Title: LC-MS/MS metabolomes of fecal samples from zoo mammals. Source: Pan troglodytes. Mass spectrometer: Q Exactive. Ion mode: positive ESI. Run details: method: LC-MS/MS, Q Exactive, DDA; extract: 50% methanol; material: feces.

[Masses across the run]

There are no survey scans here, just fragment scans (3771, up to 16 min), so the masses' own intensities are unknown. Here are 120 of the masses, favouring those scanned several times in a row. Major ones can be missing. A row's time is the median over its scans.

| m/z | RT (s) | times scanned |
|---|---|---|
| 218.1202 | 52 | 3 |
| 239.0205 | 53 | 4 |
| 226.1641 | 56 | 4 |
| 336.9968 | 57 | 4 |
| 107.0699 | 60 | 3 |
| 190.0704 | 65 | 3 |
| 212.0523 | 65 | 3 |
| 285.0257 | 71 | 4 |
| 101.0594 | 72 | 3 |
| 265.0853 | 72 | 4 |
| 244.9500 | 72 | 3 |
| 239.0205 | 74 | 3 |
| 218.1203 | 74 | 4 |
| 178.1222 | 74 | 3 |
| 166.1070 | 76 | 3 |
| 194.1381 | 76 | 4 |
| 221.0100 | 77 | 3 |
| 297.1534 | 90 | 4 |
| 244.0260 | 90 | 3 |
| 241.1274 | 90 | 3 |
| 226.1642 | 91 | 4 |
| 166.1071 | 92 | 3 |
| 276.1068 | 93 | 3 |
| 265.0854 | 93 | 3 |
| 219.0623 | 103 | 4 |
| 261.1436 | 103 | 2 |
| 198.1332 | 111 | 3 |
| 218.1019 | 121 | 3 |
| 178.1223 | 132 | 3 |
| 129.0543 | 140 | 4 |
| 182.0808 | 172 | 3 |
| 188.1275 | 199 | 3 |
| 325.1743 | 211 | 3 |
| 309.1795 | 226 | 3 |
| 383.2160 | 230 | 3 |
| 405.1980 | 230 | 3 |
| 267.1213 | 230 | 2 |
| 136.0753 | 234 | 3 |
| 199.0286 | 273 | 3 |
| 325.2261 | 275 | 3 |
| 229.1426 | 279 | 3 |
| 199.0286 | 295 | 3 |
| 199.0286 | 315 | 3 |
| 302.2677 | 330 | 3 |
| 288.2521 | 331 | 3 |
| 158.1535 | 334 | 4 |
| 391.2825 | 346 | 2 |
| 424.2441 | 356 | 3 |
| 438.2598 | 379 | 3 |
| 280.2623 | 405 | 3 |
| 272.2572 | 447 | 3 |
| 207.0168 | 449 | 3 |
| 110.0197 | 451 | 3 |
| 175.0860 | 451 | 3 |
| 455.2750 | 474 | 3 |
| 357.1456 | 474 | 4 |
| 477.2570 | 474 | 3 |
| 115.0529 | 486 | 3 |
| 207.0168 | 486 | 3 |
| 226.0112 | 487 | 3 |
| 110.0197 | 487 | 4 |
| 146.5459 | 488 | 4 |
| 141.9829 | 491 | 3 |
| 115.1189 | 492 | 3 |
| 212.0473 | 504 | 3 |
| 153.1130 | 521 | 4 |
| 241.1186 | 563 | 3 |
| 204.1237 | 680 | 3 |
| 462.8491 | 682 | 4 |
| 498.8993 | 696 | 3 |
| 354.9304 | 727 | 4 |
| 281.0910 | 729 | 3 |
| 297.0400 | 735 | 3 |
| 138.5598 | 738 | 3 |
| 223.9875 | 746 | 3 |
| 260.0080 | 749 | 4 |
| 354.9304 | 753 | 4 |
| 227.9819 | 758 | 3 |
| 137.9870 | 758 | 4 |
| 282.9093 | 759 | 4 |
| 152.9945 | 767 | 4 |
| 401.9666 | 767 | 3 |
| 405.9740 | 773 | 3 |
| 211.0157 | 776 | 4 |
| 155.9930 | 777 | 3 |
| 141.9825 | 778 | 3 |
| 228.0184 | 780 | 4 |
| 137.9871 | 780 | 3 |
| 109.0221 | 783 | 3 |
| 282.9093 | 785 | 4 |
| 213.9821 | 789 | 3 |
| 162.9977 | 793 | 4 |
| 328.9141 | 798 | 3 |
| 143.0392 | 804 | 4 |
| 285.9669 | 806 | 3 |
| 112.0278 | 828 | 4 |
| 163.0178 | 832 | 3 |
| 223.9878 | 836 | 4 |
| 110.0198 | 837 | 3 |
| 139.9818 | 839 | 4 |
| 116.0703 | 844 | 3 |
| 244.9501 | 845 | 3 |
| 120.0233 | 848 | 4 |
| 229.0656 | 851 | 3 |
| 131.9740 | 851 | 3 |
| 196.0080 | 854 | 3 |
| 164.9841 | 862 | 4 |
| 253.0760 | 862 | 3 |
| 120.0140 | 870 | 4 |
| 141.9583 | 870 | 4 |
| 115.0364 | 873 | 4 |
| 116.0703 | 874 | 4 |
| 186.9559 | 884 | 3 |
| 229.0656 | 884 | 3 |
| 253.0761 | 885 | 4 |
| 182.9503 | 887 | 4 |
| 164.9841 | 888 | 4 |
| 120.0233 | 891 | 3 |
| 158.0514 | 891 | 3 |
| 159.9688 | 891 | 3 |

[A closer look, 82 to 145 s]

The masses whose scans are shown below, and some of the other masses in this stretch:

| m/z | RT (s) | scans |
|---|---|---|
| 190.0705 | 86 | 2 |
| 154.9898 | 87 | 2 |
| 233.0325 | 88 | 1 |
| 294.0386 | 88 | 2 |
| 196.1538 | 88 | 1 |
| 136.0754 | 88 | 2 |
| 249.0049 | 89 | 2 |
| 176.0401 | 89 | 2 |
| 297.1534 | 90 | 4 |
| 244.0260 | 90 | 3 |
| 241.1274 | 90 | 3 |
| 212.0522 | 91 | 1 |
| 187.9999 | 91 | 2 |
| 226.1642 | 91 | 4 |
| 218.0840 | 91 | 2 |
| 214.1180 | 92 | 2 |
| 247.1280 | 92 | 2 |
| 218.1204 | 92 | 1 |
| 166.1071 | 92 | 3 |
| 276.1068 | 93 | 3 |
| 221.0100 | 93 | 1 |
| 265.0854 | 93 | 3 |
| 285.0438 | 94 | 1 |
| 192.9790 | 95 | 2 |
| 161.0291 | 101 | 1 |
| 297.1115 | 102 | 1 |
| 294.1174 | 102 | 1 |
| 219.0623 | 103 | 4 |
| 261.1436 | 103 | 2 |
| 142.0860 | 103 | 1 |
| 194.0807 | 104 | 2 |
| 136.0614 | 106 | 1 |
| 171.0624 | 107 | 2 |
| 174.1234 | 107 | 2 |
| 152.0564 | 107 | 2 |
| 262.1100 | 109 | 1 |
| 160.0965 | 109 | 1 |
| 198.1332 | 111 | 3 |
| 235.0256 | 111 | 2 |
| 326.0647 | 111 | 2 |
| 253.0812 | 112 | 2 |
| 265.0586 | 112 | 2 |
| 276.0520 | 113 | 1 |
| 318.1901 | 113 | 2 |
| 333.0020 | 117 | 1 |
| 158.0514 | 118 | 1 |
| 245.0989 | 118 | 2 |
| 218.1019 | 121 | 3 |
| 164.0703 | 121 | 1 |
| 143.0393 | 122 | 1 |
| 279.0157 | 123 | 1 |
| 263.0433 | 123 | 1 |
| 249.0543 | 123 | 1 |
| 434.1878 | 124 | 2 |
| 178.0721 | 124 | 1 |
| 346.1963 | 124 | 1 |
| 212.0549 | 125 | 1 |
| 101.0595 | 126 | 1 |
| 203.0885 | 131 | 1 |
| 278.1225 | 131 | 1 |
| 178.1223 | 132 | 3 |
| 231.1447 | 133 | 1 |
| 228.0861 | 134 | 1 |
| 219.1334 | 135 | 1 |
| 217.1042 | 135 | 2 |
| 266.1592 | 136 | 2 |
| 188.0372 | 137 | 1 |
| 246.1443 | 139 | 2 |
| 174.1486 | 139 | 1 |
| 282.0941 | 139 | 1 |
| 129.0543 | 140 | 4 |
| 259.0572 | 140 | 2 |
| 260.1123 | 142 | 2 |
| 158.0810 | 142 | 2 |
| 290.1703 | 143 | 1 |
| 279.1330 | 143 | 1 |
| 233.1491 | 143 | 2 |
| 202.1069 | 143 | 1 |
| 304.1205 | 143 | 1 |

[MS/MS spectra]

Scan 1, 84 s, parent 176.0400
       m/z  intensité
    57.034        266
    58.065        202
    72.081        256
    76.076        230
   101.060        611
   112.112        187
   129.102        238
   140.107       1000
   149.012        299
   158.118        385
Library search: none. Formula: undetermined.

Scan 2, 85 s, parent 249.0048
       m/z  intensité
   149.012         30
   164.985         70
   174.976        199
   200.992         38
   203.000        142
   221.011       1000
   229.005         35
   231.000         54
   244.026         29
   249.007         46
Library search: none. Ranked ion formulas (unconfirmed): C11H6ClN2O3+, score 0.57; C8H9O7S+, score 0.16. If right, neutral C11H5ClN2O3, [M+H]+. Precursor loses CO to 221.011, CH2O2 to 203.000.

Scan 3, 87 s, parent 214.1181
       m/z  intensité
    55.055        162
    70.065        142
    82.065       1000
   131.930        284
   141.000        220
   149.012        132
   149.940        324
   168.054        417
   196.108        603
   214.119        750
Best ion formula, uncertain: C9H16N3O3+.

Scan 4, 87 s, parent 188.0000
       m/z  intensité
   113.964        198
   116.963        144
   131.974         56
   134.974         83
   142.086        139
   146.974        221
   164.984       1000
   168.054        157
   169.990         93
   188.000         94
Reads as inorganic or metal-containing ion.

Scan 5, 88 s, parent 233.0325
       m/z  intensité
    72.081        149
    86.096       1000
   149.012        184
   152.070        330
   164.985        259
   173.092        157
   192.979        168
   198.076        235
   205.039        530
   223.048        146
Probably not a sample metabolite as such: iron adduct ion, FeC5H13N4O3+.

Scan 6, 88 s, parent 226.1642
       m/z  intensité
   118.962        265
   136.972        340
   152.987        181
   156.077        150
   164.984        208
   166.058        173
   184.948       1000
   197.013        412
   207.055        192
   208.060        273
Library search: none. Formula: undetermined.

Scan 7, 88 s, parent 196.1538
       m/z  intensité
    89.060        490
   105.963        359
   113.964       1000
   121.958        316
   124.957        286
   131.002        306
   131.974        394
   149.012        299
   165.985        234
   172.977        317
Best ion formula, uncertain: C8H22NO4+. The call may need more than this one scan. Some main peaks are unassigned, so the spectrum may be mixed.

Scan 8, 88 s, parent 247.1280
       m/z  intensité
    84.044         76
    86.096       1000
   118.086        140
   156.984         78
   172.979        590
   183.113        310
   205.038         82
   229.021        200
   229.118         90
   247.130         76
Ion C10H19N2O5+, likely [M+H]+ of C10H18N2O5; structure open.
Chance of each structure for C10H18N2O5 [M+H]+: 0.14 Ile-Asp, CCC(C)C(N)C(=O)NC(CC(=O)O)C(=O)O | 0.10 Leu-Asp, CC(C)CC(N)C(=O)NC(CC(=O)O)C(=O)O | 0.04 beta-Aspartylleucine, CC(C)CC(NC(=O)CC(N)C(=O)O)C(=O)O | 0.03 aspartylleucine, CC(C)CC(NC(=O)C(N)CC(=O)O)C(=O)O | 0.69 not listed

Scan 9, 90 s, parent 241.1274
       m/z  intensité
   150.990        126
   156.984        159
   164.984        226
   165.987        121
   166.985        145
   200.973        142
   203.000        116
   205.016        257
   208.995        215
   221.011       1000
Ion C9H21O7+, likely [M+H]+ of C9H20O7; structure open. Some main peaks are unassigned, so the spectrum may be mixed.

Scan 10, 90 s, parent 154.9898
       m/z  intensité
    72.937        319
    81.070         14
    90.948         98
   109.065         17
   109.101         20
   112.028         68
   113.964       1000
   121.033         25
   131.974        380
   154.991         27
Reads as inorganic or metal-containing ion.

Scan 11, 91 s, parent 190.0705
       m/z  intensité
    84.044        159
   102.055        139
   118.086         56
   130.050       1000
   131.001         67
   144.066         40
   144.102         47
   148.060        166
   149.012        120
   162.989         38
[M+H]+ of C7H11NO5, probably N-acetyl-dl-glutamic acid, CC(=O)NC(CCC(=O)O)C(=O)O.
Chance of each structure for C7H11NO5 [M+H]+: 0.89 N-acetyl-dl-glutamic acid, CC(=O)NC(CCC(=O)O)C(=O)O | 0.11 not listed

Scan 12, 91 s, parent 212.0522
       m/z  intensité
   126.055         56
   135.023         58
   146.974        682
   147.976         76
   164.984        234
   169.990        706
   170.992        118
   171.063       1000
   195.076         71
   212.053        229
Comes out with scan 11, and the two masses fit one molecule, C7H11NO5, as [M+H]+ there and [M+Na]+ here. The ion is then C7H11NNaO5+.

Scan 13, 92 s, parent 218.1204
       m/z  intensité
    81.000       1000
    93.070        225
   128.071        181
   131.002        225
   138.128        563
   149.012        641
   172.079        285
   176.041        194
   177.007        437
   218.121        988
Ion C10H20NO2S+, likely [M+H]+ of C10H19NO2S; structure open. A better scan would help confirm this.
Chance of each structure for C10H19NO2S [M+H]+: 0.37 9-methylsulfonylnonanenitrile, CS(=O)(=O)CCCCCCCCC#N | 0.63 not listed

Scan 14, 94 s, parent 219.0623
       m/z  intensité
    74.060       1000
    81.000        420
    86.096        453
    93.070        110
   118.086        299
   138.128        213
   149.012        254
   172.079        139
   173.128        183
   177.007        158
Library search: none. Formula: undetermined. Fragments with one fitting formula: 93.070 C7H9+, 86.096 C5H12N+, 74.060 C3H8NO+.

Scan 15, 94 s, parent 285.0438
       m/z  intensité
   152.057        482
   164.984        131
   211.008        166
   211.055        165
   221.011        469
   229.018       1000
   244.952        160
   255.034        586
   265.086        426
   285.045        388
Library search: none. Formula: undetermined. Precursor loses CH2O to 255.034.

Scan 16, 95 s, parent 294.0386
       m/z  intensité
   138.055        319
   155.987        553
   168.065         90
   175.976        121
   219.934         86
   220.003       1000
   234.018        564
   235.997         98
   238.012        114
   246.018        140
Probably not a sample metabolite as such: iron adduct ion, FeC9H18O7+. A better scan would help confirm this.

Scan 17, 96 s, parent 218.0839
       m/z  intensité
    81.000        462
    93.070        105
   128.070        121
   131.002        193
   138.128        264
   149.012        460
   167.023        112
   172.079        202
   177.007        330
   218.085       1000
Assigned product ions: 138.128 C9H16N+, 81.000 CH5O2S+. Ion C9H16NO3S+, likely [M+H]+ of C9H15NO3S; structure open.

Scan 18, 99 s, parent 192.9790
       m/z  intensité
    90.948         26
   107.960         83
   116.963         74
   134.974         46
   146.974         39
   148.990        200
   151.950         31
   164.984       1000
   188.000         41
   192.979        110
Reads as inorganic or metal-containing ion.

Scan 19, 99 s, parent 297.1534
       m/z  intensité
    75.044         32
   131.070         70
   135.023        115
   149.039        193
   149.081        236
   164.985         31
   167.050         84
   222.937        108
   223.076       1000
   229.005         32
Best ion formula, uncertain: C12H25O8+. A better scan would help confirm this. Some main peaks are unassigned, so the spectrum may be mixed.

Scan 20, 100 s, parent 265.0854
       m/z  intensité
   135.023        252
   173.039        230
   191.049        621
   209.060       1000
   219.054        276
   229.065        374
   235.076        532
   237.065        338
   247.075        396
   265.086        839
Probably not a sample metabolite as such: calcium adduct ion, CaC12H16N3Na+. A better scan would help confirm this.

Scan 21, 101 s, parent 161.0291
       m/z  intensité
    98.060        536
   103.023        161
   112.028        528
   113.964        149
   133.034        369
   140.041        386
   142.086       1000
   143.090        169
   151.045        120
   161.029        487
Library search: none. Formula: undetermined. Precursor loses CO to 133.034.

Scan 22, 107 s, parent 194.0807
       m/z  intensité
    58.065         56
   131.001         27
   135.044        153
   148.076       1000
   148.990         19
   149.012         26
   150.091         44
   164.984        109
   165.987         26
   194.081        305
Peaks explained: 148.076 C9H10NO+, 135.044 C8H7O2+. Ion formula C10H12NO3+; adduct and structure open.

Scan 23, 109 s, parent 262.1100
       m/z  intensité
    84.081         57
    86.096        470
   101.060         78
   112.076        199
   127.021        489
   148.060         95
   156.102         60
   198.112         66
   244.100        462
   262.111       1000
Fragments: 127.021 C6H7OS+, 86.096 C5H12N+. Ion formula C11H20NO4S+; adduct and structure open.

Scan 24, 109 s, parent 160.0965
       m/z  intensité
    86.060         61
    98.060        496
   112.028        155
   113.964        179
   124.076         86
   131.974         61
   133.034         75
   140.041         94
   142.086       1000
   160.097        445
Ion C7H14NO3+, likely [M+H]+ of C7H13NO3; structure open.
Chance of each structure for C7H13NO3 [M+H]+: 0.17 1-(2,3-dihydroxypropyl)pyrrolidin-2-one, O=C1CCCN1CC(O)CO (in silico) | 0.83 not listed

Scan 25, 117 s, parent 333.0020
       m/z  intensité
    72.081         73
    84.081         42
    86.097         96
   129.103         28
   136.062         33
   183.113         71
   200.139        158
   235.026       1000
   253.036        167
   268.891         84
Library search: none. Formula: undetermined. Precursor loses H3PO4 to 235.026. Fragments with one fitting formula: 86.097 C5H12N+, 72.081 C4H10N+.

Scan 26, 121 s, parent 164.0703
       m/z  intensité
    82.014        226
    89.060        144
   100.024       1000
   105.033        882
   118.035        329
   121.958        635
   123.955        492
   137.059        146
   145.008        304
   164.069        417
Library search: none. Formula: undetermined. Precursor loses HCN to 137.059.

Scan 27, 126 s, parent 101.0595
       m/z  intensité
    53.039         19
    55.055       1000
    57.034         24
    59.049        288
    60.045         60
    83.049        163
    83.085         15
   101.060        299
Fragments: 83.049 C5H7O+, 59.049 C3H7O+, 55.055 C4H7+. Ion C5H9O2+, likely [M+H]+ of C5H8O2; structure open.
Chance of each structure for C5H8O2 [M+H]+: 0.41 5-valerolactone, O=C1CCCCO1 | 0.09 pent-2-enoic acid, CCC=CC(=O)O | 0.05 4-ethyloxetan-2-one, CCC1CC(=O)O1 | 0.45 not listed

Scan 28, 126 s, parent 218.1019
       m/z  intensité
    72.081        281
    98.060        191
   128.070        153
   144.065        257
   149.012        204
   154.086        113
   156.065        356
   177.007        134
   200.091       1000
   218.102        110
Ion C9H16NO5+, likely [M+H]+ of C9H15NO5; structure open.

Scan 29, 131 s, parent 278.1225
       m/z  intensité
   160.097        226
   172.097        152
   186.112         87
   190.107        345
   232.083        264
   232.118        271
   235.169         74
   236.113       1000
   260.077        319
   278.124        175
Fragments: 236.113 C9H18NO6+, 232.118 C10H18NO5+, 190.107 C8H16NO4+, 160.097 C7H14NO3+. Ion C11H20NO7+, likely [M+H]+ of C11H19NO7; structure open.

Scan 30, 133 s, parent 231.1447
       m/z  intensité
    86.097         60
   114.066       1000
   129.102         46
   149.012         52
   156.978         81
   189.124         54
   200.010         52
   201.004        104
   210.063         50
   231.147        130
Ion C9H19N4O3+, likely [M+H]+ of C9H18N4O3; structure open.
Chance of each structure for C9H18N4O3 [M+H]+: 0.36 CC(C)C(NC(=O)CN(C)C(=N)N)C(=O)O | 0.10 CC(NC(=N)N)C(=O)NC(C(=O)O)C(C)C (in silico) | 0.54 not listed

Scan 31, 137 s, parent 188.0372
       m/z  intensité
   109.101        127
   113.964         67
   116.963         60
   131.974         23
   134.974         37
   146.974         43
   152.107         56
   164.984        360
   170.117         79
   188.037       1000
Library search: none. Formula: undetermined.

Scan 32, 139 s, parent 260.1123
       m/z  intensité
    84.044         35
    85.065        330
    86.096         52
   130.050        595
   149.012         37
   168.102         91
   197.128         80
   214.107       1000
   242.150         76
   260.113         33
Ion C11H18NO6+, likely [M+H]+ of C11H17NO6; structure open. Class: Carboxylic acids and derivatives.

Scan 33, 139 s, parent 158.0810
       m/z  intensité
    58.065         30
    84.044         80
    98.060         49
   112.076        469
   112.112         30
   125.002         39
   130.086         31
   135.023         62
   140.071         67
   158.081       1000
Fragment formulas: 112.076 C6H10NO+, 84.044 C4H6NO+. Ion formula C7H12NO3+; adduct and structure open. Class: Carboxylic acids and derivatives.
Chance of each structure: 0.10 2-(ethylamino)pentanedioic acid, CCNC(CCC(=O)O)C(=O)O as [M+H-H2O]+ | 0.06 1-ethyl-5-oxopyrrolidine-2-carboxylic acid, CCN1C(=O)CCC1C(=O)O as [M+H]+ | 0.84 not listed

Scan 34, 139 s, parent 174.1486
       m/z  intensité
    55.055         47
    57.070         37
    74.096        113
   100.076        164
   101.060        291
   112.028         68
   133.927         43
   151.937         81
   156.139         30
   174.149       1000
Peaks explained: 101.060 C5H9O2+, 100.076 C5H10NO+, 74.096 C4H12N+, 55.055 C4H7+. Ion C9H20NO2+, likely [M+H]+ of C9H19NO2; structure open.

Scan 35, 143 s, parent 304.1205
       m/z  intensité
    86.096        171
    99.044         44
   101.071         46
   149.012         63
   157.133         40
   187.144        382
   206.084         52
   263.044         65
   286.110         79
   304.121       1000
Ion formula C13H22NO5S+; adduct and structure open. A better scan would help confirm this.

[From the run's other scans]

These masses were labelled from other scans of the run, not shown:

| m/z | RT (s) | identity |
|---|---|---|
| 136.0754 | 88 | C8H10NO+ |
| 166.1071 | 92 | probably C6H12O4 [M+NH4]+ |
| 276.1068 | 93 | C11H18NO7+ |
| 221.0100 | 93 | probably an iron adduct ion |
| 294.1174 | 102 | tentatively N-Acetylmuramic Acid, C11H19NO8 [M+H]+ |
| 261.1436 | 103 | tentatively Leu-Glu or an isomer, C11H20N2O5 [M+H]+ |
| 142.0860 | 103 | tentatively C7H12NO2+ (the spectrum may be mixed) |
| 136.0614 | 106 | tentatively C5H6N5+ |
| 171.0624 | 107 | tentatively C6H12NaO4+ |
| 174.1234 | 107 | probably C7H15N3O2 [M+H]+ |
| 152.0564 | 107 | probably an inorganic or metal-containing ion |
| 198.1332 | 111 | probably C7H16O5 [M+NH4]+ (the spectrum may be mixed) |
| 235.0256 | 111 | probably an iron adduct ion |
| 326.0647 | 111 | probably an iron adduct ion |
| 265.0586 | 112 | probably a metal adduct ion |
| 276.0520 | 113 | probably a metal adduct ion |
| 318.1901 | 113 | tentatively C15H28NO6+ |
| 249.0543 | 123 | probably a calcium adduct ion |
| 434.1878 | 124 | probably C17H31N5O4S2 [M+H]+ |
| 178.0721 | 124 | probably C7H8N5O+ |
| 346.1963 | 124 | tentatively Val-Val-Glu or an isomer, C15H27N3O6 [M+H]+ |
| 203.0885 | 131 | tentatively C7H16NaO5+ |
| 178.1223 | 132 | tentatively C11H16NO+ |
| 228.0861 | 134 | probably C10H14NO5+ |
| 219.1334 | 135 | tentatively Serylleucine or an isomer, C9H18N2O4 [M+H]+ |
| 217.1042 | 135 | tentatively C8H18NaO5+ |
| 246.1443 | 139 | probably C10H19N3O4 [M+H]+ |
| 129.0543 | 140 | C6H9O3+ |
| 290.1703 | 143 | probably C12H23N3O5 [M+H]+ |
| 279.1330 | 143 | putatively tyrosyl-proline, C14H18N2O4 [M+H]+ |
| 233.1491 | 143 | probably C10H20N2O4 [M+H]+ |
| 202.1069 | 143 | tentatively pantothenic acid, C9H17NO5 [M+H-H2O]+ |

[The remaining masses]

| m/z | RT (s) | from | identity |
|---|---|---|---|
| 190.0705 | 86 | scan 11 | likely N-acetyl-dl-glutamic acid, C7H11NO5 [M+H]+ |
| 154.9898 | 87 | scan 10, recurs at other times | probably an inorganic or metal-containing ion (perhaps background, or a peak's tail) |
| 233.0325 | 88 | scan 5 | probably an iron adduct ion |
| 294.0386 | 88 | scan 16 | probably an iron adduct ion |
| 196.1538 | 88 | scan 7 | tentatively C8H22NO4+ (the spectrum may be mixed) |
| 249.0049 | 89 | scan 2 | unlabelled |
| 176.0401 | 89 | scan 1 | unlabelled |
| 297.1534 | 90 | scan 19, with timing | probably [2M+H]+ of the molecule that gives 166.1071 (C6H12O4) |
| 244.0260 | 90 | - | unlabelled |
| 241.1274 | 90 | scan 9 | probably C9H20O7 [M+H]+ (the spectrum may be mixed) |
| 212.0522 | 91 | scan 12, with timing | probably [M+Na]+ of the molecule that gives 190.0705 (likely N-acetyl-dl-glutamic acid) |
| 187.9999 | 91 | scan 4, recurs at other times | probably an inorganic or metal-containing ion (perhaps background, or a peak's tail) |
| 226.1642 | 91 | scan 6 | unlabelled |
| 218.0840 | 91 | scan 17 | probably C9H15NO3S [M+H]+ |
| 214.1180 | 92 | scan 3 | tentatively C9H16N3O3+ |
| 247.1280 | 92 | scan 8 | probably C10H18N2O5 [M+H]+ |
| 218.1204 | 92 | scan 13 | probably C10H19NO2S [M+H]+ |
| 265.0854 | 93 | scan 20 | probably a calcium adduct ion |
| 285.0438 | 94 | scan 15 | unlabelled |
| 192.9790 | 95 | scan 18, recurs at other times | probably an inorganic or metal-containing ion (perhaps background, or a peak's tail) |
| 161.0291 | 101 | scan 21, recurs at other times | unlabelled (perhaps background, or a peak's tail) |
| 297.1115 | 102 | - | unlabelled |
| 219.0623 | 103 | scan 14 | unlabelled |
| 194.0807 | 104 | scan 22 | C10H12NO3+ |
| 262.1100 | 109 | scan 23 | C11H20NO4S+ |
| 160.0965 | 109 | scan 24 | probably C7H13NO3 [M+H]+ |
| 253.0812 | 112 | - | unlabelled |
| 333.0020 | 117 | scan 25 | unlabelled |
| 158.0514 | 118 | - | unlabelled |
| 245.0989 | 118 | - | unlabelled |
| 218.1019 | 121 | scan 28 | probably C9H15NO5 [M+H]+ |
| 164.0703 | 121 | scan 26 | unlabelled |
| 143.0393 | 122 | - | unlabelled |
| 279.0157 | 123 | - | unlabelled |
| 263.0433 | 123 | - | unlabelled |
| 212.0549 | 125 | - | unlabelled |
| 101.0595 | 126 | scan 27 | probably C5H8O2 [M+H]+ |
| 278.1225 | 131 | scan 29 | probably C11H19NO7 [M+H]+ |
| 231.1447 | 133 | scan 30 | probably C9H18N4O3 [M+H]+ |
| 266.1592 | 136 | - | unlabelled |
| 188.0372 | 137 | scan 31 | unlabelled |
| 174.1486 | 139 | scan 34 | probably C9H19NO2 [M+H]+ |
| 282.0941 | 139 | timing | probably [M+Na]+ of the molecule that gives 260.1123 (C11H17NO6) |
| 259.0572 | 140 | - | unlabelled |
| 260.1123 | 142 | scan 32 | probably C11H17NO6 [M+H]+ |
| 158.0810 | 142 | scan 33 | C7H12NO3+ |
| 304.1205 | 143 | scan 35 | probably C13H22NO5S+ |

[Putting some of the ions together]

- At 86 s, 2 masses probably come from one molecule, likely N-acetyl-dl-glutamic acid (C7H11NO5): 190.0705 [M+H]+ and 212.0522 [M+Na]+.
- At 92 s, 2 masses probably come from one molecule, C6H12O4: 166.1071 [M+NH4]+ and 297.1534 [2M+H]+.
- At 142 s, 2 masses probably come from one molecule, C11H17NO6: 260.1123 [M+H]+ and 282.0941 [M+Na]+.